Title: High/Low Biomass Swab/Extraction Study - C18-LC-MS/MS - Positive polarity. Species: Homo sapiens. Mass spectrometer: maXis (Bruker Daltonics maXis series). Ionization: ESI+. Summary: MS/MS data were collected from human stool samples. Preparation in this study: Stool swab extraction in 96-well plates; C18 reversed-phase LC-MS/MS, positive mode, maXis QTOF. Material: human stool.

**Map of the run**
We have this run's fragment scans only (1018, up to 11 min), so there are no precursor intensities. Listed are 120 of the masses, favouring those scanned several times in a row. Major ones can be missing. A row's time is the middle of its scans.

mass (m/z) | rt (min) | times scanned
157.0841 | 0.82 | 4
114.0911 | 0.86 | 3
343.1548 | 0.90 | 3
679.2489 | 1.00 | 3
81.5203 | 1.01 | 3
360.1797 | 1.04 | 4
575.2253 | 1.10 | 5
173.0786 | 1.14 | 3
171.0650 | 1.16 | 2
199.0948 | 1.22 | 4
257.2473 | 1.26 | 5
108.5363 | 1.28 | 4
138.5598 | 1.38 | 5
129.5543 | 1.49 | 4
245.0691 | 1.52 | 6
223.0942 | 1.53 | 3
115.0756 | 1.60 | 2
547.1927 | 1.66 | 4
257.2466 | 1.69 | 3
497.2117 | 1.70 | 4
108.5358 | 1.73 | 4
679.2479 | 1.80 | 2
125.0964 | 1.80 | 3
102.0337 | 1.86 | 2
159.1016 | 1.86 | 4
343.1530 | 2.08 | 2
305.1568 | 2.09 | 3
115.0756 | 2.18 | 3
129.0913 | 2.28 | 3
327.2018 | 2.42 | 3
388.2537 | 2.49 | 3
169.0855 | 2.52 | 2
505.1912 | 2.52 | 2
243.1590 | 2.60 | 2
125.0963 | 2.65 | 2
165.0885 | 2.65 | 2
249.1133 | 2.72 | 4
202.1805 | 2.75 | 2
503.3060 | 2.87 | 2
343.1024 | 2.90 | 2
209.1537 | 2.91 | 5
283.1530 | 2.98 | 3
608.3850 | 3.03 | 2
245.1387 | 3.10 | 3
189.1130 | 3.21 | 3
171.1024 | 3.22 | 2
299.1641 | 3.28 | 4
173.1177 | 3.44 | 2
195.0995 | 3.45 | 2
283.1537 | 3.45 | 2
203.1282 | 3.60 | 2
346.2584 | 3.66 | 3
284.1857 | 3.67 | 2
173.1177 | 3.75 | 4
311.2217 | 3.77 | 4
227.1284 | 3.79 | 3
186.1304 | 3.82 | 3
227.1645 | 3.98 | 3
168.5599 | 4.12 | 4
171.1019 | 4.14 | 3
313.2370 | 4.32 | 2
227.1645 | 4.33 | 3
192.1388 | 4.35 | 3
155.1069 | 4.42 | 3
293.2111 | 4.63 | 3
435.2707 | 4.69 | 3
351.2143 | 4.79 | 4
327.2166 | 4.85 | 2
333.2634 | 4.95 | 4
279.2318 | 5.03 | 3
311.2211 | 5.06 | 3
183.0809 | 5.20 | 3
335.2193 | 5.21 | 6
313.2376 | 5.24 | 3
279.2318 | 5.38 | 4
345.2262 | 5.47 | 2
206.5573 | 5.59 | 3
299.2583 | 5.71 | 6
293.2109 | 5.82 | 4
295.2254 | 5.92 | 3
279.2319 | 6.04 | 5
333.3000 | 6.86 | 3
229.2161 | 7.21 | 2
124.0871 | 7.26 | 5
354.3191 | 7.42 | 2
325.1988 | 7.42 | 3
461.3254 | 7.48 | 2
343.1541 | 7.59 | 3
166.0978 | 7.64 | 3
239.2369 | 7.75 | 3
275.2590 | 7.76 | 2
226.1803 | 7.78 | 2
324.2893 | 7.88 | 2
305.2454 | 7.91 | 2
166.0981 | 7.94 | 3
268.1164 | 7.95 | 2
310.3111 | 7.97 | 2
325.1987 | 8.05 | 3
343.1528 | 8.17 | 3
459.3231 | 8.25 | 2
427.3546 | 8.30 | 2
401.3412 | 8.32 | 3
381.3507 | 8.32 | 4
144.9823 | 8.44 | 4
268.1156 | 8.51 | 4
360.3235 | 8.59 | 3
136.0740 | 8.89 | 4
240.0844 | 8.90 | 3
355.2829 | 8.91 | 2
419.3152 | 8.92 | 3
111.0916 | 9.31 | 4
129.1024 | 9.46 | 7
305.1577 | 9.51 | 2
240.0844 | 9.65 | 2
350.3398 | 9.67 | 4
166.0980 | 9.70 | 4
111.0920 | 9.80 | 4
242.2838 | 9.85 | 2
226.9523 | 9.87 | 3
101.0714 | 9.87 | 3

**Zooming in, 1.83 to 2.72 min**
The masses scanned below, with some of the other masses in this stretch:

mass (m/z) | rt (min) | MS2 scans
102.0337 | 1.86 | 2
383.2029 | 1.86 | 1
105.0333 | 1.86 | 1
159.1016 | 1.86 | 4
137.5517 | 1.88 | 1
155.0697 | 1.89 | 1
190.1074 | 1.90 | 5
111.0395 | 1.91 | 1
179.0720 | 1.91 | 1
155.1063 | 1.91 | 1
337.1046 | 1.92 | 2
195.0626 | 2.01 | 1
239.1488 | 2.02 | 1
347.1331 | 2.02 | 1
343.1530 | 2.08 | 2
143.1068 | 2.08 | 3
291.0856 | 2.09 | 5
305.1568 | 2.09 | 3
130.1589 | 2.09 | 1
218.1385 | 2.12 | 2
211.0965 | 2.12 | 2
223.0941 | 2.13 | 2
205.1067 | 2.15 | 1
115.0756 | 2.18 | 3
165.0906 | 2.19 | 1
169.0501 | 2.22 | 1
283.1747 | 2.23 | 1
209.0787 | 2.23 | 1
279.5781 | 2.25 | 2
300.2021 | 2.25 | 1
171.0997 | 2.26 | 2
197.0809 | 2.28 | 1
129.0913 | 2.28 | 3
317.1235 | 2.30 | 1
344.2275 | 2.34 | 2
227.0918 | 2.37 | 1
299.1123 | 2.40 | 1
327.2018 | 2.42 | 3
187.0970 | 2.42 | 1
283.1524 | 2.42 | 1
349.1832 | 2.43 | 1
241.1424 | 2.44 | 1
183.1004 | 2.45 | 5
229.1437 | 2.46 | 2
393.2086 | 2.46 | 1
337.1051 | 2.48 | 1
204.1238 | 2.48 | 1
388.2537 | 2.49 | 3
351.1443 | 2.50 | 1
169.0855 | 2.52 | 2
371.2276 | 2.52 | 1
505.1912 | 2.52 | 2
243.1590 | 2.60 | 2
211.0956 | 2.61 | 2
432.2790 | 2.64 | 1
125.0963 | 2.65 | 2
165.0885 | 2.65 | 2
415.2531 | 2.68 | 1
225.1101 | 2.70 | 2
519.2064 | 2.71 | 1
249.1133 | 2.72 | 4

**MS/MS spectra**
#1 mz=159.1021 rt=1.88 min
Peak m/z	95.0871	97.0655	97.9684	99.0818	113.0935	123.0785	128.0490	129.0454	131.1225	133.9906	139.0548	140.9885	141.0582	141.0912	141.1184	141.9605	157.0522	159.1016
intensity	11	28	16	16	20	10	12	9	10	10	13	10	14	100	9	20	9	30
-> Ion formula C8H15O3+; adduct and structure open. Confidence 0.99.
Ranked candidates for C8H14O3 [M+H]+:
6% 5-Oxooctanoic acid, CCCC(=O)CCCC(=O)O
4% Tetrahydro-4-hydroxy-6-propylpyran-2-one, CCCC1CC(O)CC(=O)O1
90% something else
Annotated peaks:
159.1016: C8H15O3+ precursor
141.0912: C8H13O2+ (H2O lost)
99.0818: C6H11O+ (C2H4O2 lost)
97.0655: C6H9O+ (C2H6O2 lost)
95.0871: C7H11+ (CH2O2 + H2O lost)

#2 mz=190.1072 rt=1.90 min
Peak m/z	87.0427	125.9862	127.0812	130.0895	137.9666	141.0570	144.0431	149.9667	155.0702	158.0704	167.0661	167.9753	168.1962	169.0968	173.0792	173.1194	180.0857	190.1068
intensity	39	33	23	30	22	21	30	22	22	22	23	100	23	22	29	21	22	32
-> Best ion formula, uncertain: C8H16NO4+. Some main peaks are unassigned, so the spectrum may be mixed.

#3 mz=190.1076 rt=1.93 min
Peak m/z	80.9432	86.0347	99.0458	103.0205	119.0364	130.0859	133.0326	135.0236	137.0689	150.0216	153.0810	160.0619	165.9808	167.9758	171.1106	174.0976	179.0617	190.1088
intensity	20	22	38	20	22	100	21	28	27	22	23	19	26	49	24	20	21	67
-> Best ion formula, uncertain: C8H16NO4+. Some main peaks are unassigned, so the spectrum may be mixed.

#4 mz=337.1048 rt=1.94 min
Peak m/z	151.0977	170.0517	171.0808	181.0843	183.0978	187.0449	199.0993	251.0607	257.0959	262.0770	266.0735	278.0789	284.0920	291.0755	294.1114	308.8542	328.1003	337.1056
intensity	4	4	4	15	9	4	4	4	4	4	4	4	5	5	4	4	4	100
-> Best ion formula, uncertain: C18H18NaO5+. This ion alone may not settle the call.

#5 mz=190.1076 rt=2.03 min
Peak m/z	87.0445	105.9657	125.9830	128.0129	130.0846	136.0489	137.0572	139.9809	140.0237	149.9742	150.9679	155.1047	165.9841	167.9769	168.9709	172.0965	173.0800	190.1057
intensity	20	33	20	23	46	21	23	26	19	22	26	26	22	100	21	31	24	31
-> Best ion formula, uncertain: C8H16NO4+. Some main peaks are unassigned, so the spectrum may be mixed.

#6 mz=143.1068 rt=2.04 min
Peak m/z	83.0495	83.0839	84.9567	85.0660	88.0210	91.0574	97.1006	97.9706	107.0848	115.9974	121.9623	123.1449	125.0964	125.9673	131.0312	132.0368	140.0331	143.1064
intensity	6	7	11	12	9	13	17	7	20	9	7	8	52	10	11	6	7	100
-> Ion formula C8H15O2+; adduct and structure open.

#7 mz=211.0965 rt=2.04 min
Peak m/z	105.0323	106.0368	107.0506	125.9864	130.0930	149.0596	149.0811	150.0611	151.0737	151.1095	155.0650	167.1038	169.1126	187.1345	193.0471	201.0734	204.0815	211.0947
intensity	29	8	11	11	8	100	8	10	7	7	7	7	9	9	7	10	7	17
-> Ion C11H15O4+, likely [M+H]+ of C11H14O4; structure open. Confidence 0.82.
Ranked candidates for C11H14O4 [M+H]+:
20% 2-(2-Hydroxyethoxy)ethyl benzoate, O=C(OCCOCCO)c1ccccc1
80% something else
Annotated peaks:
211.0947: C11H15O4+ precursor
149.0596: C9H9O2+ (C2H6O2 lost)
107.0506: C7H7O+ (C4H8O3 lost)
105.0323: C7H5O+ (C4H10O3 lost)

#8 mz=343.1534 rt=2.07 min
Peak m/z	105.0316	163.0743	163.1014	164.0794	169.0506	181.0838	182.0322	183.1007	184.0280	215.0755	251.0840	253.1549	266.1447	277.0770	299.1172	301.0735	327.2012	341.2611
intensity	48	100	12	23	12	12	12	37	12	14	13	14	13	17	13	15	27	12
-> Ion formula C20H23O5+; adduct and structure open. A better scan would help confirm this. Some main peaks are unassigned, so the spectrum may be mixed.

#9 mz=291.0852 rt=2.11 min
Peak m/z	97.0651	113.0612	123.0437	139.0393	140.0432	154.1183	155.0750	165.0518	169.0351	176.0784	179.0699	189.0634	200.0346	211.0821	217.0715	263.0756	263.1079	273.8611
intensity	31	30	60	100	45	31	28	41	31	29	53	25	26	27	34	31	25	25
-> By mass alone: 113.0612 C6H9O2+. Formula: undetermined. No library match.

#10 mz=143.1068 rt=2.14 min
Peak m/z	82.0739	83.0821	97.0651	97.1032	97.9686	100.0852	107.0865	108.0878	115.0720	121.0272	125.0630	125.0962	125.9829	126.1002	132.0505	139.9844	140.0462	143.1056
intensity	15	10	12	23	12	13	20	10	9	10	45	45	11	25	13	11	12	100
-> Ion formula C8H15O2+; adduct and structure open.

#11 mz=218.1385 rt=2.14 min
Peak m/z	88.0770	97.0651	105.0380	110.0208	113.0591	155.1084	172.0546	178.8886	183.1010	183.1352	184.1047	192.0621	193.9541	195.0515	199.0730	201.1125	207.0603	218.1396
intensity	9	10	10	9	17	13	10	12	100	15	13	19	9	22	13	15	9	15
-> Ion formula C10H20NO4+; adduct and structure open. Confidence 0.97.
Annotated peaks:
218.1396: C10H20NO4+ precursor
201.1125: C10H17O4+ (NH3 lost)
183.1010: C10H15O3+ (H2O + NH3 lost)
113.0591: C6H9O2+ (C4H11NO2 lost)
97.0651: C6H9O+ (C4H11NO3 lost)
88.0770: C4H10NO+ (C6H10O3 lost)

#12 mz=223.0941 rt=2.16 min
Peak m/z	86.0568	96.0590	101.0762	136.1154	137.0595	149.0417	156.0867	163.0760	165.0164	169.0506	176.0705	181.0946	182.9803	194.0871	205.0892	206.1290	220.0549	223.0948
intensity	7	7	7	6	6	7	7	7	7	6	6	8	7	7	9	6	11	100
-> Best ion formula, uncertain: C10H16NaO4+. This ion alone may not settle the call.

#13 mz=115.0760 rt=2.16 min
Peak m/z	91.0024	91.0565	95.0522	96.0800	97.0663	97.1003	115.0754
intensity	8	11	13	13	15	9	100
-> Best ion formula, uncertain: C6H11O2+. A better scan would help confirm this.

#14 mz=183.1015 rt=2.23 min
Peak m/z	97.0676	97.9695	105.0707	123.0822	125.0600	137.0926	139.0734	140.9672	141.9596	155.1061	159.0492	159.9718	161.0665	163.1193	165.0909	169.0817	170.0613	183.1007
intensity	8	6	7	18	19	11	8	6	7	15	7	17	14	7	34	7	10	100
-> Ion formula C10H15O3+; adduct and structure open.

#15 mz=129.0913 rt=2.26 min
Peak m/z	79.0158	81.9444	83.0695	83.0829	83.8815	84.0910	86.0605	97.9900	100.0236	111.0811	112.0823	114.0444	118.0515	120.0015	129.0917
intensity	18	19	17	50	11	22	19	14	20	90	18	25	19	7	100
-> Ion C7H13O2+, likely [M+H]+ of C7H12O2; structure open.

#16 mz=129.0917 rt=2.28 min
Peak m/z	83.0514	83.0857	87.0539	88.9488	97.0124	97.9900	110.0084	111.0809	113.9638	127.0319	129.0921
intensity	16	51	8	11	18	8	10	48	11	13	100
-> Ion C7H13O2+, likely [M+H]+ of C7H12O2; structure open. Confidence 0.96.
Ranked candidates for C7H12O2 [M+H]+:
25% CC1CCC(=O)OC1C
7% 5-hydroxy-2,2-dimethylcyclopentan-1-one, CC1(C)CCC(O)C1=O
5% 3-ethyl-4,4-dimethyloxetan-2-one, CCC1C(=O)OC1(C)C
4% 5-propyloxolan-2-one, CCCC1CCC(=O)O1
59% something else
Annotated peaks:
129.0921: C7H13O2+ precursor
111.0809: C7H11O+ (H2O lost)
83.0857: C6H11+ (CH2O2 lost)

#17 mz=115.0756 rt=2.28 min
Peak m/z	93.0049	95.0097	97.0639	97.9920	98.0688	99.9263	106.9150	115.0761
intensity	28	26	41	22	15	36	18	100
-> Ion C6H11O2+, likely [M+H]+ of C6H10O2; structure open.

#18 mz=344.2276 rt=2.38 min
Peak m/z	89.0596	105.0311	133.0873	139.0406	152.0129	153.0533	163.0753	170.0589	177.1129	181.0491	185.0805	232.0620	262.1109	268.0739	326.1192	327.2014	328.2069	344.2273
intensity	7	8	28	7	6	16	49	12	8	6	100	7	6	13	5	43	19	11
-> [M+NH4]+ of C14H30O8, probably heptaethylene glycol, OCCOCCOCCOCCOCCOCCOCCO. A better scan would help confirm this. Confidence 0.82.
Ranked candidates for C14H30O8 [M+NH4]+:
82% heptaethylene glycol, OCCOCCOCCOCCOCCOCCOCCO
18% something else
Annotated peaks:
344.2273: C14H34NO8+ precursor
327.2014: C14H31O8+ (NH3 lost)
185.0805: C9H13O4+
177.1129: C8H17O4+ from *CCOCCOCCOCCO
163.0753: C10H11O2+
153.0533: C8H9O3+
139.0406: C7H7O3+
133.0873: C6H13O3+ from *CCOCCOCCO
89.0596: C4H9O2+ from *CCOCCO

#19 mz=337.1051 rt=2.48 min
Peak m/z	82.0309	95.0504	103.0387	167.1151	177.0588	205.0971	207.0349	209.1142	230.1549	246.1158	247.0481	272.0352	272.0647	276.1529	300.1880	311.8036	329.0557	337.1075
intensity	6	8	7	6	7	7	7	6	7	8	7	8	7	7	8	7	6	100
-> Best ion formula, uncertain: C18H18NaO5+. This ion alone may not settle the call.

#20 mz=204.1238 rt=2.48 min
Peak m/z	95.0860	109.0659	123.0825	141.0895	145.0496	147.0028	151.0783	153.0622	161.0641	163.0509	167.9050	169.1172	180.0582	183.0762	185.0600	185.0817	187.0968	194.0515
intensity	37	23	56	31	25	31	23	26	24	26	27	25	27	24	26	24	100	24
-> Best ion formula, uncertain: C9H18NO4+. Some main peaks are unassigned, so the spectrum may be mixed.

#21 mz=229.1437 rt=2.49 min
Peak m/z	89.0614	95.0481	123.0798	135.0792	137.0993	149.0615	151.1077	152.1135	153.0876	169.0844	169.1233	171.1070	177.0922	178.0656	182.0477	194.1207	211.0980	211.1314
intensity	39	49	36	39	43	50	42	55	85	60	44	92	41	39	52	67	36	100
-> Best ion formula, uncertain: C12H21O4+. Some main peaks are unassigned, so the spectrum may be mixed.

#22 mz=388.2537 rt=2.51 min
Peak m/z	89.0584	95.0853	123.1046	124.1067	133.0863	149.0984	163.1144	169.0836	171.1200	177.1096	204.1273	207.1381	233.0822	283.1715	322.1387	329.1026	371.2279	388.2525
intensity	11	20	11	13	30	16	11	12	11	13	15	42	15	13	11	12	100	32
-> [M+NH4]+ of C16H34O9, probably Octaethylene glycol, OCCOCCOCCOCCOCCOCCOCCOCCO. Confidence 0.82. Class: Organooxygen compounds. A better scan would help confirm this.
Ranked candidates for C16H34O9 [M+NH4]+:
82% Octaethylene glycol, OCCOCCOCCOCCOCCOCCOCCOCCO
18% something else
Annotated peaks:
388.2525: C16H38NO9+ precursor
371.2279: C16H35O9+ (NH3 lost)
207.1381: C13H19O2+
133.0863: C6H13O3+ from *CCOCCOCCO
95.0853: C7H11+
89.0584: C4H9O2+ from *CCOCCO

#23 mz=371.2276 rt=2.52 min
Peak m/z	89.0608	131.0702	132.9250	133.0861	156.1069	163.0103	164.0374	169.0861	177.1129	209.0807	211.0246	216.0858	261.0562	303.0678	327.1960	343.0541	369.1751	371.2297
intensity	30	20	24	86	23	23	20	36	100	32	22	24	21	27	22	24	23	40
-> Elutes with scan 22, and together they fit one molecule, C16H34O9, as [M+NH4]+ there and [M+H]+ here. The ion is then C16H35O9+.

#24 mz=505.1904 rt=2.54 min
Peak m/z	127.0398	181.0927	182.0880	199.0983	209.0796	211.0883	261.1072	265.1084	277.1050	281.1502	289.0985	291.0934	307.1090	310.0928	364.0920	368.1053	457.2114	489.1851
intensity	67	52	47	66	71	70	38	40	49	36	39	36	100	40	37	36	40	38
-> Best ion formula, uncertain: C22H33O13+. A better scan would help confirm this.

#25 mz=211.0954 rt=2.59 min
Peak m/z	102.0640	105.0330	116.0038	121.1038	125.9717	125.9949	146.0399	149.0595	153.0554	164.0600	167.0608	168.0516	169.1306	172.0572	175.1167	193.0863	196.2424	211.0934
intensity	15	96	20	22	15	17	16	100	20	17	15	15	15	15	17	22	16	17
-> Best ion formula, uncertain: C11H15O4+. A better scan would help confirm this. Some main peaks are unassigned, so the spectrum may be mixed.

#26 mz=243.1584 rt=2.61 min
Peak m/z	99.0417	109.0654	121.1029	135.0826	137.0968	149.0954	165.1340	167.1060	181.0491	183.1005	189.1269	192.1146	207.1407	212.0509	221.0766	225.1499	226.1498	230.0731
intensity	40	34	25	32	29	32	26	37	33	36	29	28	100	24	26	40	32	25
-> Best ion formula, uncertain: C13H23O4+.

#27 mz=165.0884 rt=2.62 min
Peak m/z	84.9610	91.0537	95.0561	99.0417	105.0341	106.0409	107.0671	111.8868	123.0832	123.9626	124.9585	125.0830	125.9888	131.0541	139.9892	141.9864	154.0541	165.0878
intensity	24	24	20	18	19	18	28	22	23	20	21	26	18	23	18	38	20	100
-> Ion formula C8H14NaO2+; adduct and structure open. This ion alone may not settle the call. Some main peaks are unassigned, so the spectrum may be mixed.

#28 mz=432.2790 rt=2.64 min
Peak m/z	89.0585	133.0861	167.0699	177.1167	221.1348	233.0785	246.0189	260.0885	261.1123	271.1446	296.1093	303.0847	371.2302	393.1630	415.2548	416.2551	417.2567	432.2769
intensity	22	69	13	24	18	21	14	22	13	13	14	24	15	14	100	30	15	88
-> Ion formula C18H42NO10+; adduct and structure open. A better scan would help confirm this.

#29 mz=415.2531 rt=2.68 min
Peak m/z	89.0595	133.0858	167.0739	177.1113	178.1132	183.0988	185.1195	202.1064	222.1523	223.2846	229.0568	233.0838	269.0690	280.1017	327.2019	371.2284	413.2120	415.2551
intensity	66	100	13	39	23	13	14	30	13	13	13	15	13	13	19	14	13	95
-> Tentatively Nonaethylene glycol, OCCOCCOCCOCCOCCOCCOCCOCCOCCO (C18H38O10, [M+H]+). Some main peaks are unassigned, so the spectrum may be mixed.

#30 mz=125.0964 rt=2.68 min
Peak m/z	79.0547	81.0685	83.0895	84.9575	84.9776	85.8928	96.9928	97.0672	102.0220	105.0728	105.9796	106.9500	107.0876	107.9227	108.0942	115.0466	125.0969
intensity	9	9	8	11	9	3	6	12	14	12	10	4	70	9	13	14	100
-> Best ion formula, uncertain: C8H13O+.

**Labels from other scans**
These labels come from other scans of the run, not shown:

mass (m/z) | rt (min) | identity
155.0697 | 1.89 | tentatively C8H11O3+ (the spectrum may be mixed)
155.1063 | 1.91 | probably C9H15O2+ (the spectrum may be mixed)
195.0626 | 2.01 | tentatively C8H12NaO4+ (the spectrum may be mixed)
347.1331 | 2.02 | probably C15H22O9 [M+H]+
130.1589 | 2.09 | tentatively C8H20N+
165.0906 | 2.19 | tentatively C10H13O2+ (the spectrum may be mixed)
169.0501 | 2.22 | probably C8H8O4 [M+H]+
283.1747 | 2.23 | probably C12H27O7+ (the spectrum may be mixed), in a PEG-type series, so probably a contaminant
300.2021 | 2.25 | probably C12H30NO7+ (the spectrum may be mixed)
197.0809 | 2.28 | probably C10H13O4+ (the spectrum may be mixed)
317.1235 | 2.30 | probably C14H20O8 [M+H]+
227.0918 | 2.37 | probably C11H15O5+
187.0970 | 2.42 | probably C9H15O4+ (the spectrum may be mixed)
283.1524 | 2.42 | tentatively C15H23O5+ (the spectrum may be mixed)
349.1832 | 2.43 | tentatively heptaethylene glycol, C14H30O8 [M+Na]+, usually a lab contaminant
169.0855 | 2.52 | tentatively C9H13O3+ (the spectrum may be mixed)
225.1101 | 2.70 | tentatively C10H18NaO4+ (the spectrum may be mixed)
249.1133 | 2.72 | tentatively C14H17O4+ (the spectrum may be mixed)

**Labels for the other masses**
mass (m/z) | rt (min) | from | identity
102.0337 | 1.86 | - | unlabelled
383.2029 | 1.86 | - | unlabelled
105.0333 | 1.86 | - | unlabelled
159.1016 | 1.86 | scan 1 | C8H15O3+
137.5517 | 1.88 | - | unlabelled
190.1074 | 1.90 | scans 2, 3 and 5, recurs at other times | tentatively C8H16NO4+ (the spectrum may be mixed) (perhaps background, or a peak's tail)
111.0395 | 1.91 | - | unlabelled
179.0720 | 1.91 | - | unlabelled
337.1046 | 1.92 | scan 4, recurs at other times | tentatively C18H18NaO5+ (perhaps background, or a peak's tail)
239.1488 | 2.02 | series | likely a PEG-type polymer or detergent, in a series with steps of C2H4O
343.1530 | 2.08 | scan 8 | probably C20H23O5+ (the spectrum may be mixed)
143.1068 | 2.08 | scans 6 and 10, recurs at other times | probably C8H15O2+ (perhaps background, or a peak's tail)
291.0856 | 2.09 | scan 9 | unlabelled
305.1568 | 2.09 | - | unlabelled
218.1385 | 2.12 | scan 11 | C10H20NO4+
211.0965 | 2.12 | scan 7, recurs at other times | probably C11H14O4 [M+H]+ (perhaps background, or a peak's tail)
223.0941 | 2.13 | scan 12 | tentatively C10H16NaO4+
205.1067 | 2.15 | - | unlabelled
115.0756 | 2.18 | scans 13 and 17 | probably C6H10O2 [M+H]+
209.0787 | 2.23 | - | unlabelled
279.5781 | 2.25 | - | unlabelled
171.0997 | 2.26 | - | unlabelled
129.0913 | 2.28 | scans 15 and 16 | probably C7H12O2 [M+H]+
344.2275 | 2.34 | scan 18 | likely heptaethylene glycol, C14H30O8 [M+NH4]+, usually a lab contaminant
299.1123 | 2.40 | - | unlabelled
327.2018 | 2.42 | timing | probably [M+H]+ of the molecule that gives 344.2275 (likely heptaethylene glycol), usually a lab contaminant
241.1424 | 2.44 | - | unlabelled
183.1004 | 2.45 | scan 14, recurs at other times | probably C10H15O3+ (perhaps background, or a peak's tail)
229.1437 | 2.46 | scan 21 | tentatively C12H21O4+ (the spectrum may be mixed)
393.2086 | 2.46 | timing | probably [M+Na]+ of the molecule that gives 388.2537 (likely Octaethylene glycol), usually a lab contaminant
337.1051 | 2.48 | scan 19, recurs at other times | tentatively C18H18NaO5+ (perhaps background, or a peak's tail)
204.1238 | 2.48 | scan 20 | tentatively C9H18NO4+ (the spectrum may be mixed)
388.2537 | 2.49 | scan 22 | likely Octaethylene glycol, C16H34O9 [M+NH4]+, usually a lab contaminant
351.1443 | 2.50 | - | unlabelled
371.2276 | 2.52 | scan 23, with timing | probably [M+H]+ of the molecule that gives 388.2537 (likely Octaethylene glycol), usually a lab contaminant
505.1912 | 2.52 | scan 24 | tentatively C22H33O13+
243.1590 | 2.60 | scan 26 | tentatively C13H23O4+
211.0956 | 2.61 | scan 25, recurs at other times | tentatively C11H15O4+ (the spectrum may be mixed) (perhaps background, or a peak's tail)
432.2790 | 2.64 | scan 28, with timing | probably [M+NH4]+ of the molecule that gives 415.2531 (tentatively Nonaethylene glycol), usually a lab contaminant
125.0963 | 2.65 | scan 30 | tentatively C8H13O+
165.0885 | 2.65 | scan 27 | probably C8H14NaO2+ (the spectrum may be mixed)
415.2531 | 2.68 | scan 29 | tentatively Nonaethylene glycol, C18H38O10 [M+H]+ (the spectrum may be mixed), usually a lab contaminant
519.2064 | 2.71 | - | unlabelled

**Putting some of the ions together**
- At 2.34 min, 2 masses probably come from one molecule, likely heptaethylene glycol (C14H30O8), usually a lab contaminant: 344.2275 [M+NH4]+ and 327.2018 [M+H]+.
- At 2.49 min, 3 masses probably come from one molecule, likely Octaethylene glycol (C16H34O9), usually a lab contaminant: 388.2537 [M+NH4]+, 371.2276 [M+H]+ and 393.2086 [M+Na]+.
- At 2.68 min, 2 masses probably come from one molecule, tentatively Nonaethylene glycol (C18H38O10), usually a lab contaminant: 415.2531 [M+H]+ and 432.2790 [M+NH4]+.